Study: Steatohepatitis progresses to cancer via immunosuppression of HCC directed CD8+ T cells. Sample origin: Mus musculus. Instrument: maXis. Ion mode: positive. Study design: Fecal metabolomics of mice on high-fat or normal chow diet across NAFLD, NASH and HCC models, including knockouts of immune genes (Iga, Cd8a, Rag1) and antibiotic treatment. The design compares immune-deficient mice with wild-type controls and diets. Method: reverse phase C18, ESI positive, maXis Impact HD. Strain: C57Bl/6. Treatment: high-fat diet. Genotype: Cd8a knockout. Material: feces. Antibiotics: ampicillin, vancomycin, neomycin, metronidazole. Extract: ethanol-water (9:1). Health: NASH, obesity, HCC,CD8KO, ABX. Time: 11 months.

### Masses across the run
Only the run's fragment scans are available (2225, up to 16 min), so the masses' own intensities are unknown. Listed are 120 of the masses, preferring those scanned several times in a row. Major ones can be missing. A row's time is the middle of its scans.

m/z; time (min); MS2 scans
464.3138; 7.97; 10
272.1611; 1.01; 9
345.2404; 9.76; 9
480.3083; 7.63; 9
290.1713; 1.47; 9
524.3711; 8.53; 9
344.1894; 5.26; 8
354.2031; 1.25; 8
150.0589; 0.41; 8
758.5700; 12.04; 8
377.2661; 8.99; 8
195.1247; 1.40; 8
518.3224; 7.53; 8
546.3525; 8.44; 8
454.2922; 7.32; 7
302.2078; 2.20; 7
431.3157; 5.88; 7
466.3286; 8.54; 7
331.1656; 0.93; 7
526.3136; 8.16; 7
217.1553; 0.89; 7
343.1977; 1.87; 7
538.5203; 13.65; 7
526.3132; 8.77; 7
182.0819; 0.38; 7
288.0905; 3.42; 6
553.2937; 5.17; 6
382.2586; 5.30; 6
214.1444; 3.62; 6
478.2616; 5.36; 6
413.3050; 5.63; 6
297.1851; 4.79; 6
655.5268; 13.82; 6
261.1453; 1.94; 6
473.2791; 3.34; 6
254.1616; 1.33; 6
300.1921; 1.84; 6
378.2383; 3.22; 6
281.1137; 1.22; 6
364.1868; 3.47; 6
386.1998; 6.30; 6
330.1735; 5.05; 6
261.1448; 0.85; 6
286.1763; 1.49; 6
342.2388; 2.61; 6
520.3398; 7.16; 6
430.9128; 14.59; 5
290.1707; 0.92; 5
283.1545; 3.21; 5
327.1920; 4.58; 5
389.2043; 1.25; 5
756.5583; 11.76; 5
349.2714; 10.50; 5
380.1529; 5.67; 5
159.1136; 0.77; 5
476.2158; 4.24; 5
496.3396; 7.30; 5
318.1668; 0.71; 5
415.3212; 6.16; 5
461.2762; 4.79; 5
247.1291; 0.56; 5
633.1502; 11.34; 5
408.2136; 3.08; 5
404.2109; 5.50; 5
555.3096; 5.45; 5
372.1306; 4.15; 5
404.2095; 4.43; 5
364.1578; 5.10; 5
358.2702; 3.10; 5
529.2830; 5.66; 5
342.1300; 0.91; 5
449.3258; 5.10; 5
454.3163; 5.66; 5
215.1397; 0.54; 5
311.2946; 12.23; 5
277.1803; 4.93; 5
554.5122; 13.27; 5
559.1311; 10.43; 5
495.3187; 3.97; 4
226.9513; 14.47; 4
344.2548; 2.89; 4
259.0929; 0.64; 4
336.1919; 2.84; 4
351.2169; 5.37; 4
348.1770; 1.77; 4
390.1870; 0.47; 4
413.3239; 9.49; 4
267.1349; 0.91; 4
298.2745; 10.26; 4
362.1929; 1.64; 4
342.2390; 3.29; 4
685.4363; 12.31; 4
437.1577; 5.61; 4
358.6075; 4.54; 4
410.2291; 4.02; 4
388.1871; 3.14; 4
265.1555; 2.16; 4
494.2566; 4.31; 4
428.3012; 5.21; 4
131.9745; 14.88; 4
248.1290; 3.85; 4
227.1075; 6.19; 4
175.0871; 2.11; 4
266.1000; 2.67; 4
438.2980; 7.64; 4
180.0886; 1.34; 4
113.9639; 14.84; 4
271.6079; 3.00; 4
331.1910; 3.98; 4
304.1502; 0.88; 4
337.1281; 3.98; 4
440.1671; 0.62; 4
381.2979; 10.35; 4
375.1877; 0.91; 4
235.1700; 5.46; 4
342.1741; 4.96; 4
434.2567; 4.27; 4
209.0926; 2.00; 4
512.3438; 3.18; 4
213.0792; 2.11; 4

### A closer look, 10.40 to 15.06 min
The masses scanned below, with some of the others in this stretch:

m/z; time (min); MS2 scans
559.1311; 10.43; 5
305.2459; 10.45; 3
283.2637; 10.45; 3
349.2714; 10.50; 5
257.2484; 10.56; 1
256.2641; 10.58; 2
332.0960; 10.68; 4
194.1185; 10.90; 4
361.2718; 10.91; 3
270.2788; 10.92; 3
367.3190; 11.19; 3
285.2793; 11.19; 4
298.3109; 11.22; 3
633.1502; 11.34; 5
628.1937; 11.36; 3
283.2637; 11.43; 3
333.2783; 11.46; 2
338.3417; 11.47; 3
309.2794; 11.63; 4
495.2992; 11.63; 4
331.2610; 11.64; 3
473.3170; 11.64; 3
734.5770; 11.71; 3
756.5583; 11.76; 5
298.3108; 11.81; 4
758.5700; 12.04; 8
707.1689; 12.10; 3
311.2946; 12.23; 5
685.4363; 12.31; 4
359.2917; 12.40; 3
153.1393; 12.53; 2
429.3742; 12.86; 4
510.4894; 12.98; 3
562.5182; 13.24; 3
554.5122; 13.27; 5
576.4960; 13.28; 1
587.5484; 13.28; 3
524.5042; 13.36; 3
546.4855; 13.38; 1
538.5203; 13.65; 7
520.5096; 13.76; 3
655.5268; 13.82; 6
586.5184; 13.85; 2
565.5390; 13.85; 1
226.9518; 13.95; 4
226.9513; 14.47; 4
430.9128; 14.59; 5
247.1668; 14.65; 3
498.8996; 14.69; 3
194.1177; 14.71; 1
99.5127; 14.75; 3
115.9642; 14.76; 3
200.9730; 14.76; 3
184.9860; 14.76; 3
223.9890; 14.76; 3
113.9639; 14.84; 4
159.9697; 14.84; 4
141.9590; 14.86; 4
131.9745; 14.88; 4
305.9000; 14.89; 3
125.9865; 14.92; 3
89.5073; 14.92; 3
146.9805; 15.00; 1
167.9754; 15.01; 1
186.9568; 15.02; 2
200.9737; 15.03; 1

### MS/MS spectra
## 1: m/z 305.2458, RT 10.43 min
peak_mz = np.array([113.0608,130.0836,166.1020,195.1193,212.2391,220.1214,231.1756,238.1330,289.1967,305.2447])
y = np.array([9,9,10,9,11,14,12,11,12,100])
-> Tentative composition C20H33O2+. A better scan would help confirm this.

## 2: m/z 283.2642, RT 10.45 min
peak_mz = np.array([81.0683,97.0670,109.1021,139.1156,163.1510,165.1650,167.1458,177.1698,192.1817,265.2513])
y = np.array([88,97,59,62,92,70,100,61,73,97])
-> Fragments with one fitting formula: 165.1650 C12H21+, 109.1021 C8H13+. No confident formula. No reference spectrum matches.

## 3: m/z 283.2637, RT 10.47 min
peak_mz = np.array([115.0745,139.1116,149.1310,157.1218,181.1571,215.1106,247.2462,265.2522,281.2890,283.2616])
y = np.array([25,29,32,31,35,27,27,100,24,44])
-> Composition C18H35O2+; not identified further.

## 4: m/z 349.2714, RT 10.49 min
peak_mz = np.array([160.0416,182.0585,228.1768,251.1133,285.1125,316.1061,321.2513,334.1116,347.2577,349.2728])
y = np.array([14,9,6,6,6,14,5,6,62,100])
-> Composition C20H38NaO3+; not identified further. This ion alone may not settle the call.

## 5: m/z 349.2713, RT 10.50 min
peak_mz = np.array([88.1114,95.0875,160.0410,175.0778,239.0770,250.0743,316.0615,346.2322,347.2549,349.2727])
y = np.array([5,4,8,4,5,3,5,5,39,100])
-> Composition C20H38NaO3+; not identified further. This ion alone may not settle the call.

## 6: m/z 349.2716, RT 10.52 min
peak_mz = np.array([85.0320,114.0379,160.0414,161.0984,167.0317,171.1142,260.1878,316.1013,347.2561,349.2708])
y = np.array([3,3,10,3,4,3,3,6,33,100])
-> Composition C20H38NaO3+; not identified further. This ion alone may not settle the call.

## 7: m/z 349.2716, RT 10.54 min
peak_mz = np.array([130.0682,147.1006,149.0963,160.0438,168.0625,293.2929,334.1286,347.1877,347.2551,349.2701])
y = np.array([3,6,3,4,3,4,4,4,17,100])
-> Tentative composition C22H37O3+. A better scan would help confirm this.

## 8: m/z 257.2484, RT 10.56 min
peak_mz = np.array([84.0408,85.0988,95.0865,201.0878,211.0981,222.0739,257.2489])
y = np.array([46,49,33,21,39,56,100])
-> Tentative composition C16H33O2+. A better scan would help confirm this.

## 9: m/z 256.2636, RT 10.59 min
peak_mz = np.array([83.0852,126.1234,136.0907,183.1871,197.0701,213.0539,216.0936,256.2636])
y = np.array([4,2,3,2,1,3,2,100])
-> Tentative composition C16H34NO+.

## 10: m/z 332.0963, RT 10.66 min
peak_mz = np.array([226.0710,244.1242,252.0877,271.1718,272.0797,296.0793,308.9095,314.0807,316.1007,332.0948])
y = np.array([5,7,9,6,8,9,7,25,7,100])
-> C11H19NNaO9+; most likely C11H19NO9 as [M+Na]+. No structure assigned.

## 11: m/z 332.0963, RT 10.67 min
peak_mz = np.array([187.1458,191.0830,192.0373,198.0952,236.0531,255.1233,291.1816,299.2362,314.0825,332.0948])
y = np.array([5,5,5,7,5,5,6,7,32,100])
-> Tentative composition C11H19NNaO9+.

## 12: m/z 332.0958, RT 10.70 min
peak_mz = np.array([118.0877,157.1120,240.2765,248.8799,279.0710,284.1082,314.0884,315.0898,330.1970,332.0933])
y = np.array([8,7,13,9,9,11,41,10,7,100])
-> Tentative composition C11H19NNaO9+. A better scan would help confirm this.

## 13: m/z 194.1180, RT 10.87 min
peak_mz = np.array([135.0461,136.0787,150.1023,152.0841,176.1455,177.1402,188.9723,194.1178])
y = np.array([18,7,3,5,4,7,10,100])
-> Tentative composition C11H16NO2+.

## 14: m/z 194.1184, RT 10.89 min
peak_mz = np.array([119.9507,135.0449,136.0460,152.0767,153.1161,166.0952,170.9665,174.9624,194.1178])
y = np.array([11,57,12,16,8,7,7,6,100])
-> C11H16NO2+; most likely C11H15NO2 as [M+H]+. No structure assigned. A better scan would help confirm this. (p = 0.83).
Peaks:
  135.0449 C8H7O2+ (loss of C3H9N)
  194.1178 precursor
Chance of each structure for C11H15NO2 [M+H]+:
  CC(N)CCc1ccc2cc1OCO2: 0.06
  3-(hydroxymethyl)-N-propylbenzamide, CCCNC(=O)c1cccc(CO)c1: 0.04
  1,3-Benzodioxolylbutanamine, CCC(N)Cc1ccc2c(c1)OCO2: 0.03
  other: 0.87

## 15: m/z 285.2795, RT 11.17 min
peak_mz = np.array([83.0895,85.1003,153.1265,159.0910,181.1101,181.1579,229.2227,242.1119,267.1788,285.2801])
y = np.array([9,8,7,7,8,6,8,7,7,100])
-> Composition C18H37O2+; not identified further. A better scan would help confirm this.

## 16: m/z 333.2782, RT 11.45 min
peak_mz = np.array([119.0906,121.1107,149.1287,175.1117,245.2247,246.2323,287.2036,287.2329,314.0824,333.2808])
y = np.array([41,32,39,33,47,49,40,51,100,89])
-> Composition C22H37O2+; not identified further. A better scan would help confirm this.

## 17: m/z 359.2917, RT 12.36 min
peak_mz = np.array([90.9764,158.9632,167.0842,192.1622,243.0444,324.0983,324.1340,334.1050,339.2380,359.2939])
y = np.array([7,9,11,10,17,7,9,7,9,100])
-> Tentative composition C24H39O2+. A better scan would help confirm this.

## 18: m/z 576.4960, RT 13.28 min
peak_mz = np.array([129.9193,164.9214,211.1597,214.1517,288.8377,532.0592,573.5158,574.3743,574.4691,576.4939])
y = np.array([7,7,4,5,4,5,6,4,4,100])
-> Composition C34H67NNaO4+; not identified further. This ion alone may not settle the call.

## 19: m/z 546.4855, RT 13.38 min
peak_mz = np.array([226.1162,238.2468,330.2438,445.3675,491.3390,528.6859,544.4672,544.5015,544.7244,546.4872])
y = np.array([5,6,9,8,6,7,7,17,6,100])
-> Composition C33H65NNaO3+; not identified further. This ion alone may not settle the call.

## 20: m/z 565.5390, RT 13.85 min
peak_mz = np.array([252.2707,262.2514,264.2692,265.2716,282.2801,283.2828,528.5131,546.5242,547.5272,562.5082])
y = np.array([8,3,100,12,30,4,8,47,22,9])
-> A weak lead: Cer 36:2;O2, C36H69NO3, [M+H]+. The selected precursor is its M+1 isotope peak. (p = 0.53)

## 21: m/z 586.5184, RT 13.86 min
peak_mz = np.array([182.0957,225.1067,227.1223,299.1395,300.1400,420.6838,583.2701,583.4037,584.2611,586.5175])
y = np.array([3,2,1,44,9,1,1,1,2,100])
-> Composition C36H69NNaO3+; not identified further. This ion alone may not settle the call.

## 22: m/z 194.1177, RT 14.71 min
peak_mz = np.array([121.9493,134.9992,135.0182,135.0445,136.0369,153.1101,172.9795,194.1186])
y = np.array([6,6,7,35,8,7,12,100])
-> Tentative composition C11H16NO2+.

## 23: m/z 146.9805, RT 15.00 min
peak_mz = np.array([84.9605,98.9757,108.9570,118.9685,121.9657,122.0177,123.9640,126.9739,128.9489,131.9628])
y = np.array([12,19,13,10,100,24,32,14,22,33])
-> Neutral losses: HF to 126.9739. No confident formula. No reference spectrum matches.

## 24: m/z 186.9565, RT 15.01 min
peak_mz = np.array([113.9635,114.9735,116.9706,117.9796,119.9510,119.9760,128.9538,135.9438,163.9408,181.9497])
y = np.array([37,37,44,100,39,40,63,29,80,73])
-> Likely inorganic or metal-containing ion. (p = 0.80)

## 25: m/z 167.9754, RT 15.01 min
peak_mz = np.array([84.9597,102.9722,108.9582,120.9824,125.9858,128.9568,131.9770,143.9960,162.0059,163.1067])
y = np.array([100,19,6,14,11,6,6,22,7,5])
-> Likely inorganic or metal-containing ion. (p = 0.80)

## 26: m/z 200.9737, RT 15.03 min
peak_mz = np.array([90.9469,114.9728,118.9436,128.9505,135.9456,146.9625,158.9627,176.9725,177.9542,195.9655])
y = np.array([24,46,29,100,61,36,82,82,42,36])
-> Likely inorganic or metal-containing ion. (p = 0.80)

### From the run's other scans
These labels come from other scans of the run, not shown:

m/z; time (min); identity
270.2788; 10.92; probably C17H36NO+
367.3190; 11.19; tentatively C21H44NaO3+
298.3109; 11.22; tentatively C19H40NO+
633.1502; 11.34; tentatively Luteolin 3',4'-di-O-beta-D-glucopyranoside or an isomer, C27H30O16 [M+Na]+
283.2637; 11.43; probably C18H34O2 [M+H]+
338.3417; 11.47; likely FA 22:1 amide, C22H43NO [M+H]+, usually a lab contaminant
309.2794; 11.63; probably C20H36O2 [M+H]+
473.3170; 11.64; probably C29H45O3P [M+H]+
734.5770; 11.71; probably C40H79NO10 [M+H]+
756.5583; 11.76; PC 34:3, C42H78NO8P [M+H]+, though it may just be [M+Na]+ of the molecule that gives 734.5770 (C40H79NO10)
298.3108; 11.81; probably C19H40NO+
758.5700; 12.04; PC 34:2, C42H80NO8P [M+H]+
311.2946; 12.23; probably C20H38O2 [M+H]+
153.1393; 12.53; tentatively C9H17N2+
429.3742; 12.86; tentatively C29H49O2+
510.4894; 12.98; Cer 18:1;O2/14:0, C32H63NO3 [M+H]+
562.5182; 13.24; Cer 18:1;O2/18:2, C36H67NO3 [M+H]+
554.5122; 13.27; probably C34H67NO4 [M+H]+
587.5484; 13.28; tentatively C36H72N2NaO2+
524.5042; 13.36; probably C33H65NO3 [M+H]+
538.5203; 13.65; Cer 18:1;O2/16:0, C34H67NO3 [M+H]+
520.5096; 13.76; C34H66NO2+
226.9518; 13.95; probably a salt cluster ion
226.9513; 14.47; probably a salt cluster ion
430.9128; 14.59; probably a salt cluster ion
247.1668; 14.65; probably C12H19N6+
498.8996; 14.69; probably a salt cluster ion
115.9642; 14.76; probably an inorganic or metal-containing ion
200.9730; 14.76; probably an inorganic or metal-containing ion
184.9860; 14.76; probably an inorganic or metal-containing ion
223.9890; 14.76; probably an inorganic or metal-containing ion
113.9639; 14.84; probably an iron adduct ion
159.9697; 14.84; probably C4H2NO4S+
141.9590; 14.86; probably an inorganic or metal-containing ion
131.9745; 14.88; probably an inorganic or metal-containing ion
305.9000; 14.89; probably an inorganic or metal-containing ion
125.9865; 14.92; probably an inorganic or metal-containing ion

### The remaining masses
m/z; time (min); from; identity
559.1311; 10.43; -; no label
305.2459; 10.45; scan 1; tentatively C20H33O2+
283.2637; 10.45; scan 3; probably C18H35O2+
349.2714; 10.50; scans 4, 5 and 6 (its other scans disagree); probably C20H38NaO3+
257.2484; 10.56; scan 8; tentatively C16H33O2+
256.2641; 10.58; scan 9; tentatively C16H34NO+
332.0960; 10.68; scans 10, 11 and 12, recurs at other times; probably C11H19NO9 [M+Na]+ (perhaps background, or a peak's tail)
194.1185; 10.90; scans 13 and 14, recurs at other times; probably C11H15NO2 [M+H]+ (perhaps background, or a peak's tail)
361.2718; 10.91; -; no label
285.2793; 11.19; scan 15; probably C18H37O2+
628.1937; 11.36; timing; probably [M+NH4]+ of the molecule that gives 633.1502 (tentatively Luteolin 3',4'-di-O-beta-D-glucopyranoside or an isomer)
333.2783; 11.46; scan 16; probably C22H37O2+
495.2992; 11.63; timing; probably [M+Na]+ of the molecule that gives 473.3170 (C29H45O3P)
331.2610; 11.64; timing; probably [M+Na]+ of the molecule that gives 309.2794 (C20H36O2)
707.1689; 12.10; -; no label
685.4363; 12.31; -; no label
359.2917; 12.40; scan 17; tentatively C24H39O2+
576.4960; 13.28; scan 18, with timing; probably [M+Na]+ of the molecule that gives 554.5122 (C34H67NO4)
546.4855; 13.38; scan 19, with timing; probably [M+Na]+ of the molecule that gives 524.5042 (C33H65NO3)
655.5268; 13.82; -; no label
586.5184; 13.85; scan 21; probably C36H69NNaO3+
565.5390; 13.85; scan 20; perhaps an isotope peak of C36H70NO3+
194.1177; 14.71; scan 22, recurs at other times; tentatively C11H16NO2+ (perhaps background, or a peak's tail)
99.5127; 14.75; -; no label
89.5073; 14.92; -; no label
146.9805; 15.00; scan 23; no label
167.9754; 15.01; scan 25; probably an inorganic or metal-containing ion
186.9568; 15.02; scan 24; probably an inorganic or metal-containing ion
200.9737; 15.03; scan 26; probably an inorganic or metal-containing ion

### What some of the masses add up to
- At 11.34 min, 2 masses probably come from one molecule, tentatively Luteolin 3',4'-di-O-beta-D-glucopyranoside or an isomer (C27H30O16): 633.1502 [M+Na]+ and 628.1937 [M+NH4]+.
- At 11.63 min, 2 masses probably come from one molecule, C20H36O2: 309.2794 [M+H]+ and 331.2610 [M+Na]+.
- At 11.64 min, 2 masses probably come from one molecule, C29H45O3P: 473.3170 [M+H]+ and 495.2992 [M+Na]+.
- At 13.27 min, 2 masses probably come from one molecule, C34H67NO4: 554.5122 [M+H]+ and 576.4960 [M+Na]+.
- At 13.36 min, 2 masses probably come from one molecule, C33H65NO3: 524.5042 [M+H]+ and 546.4855 [M+Na]+.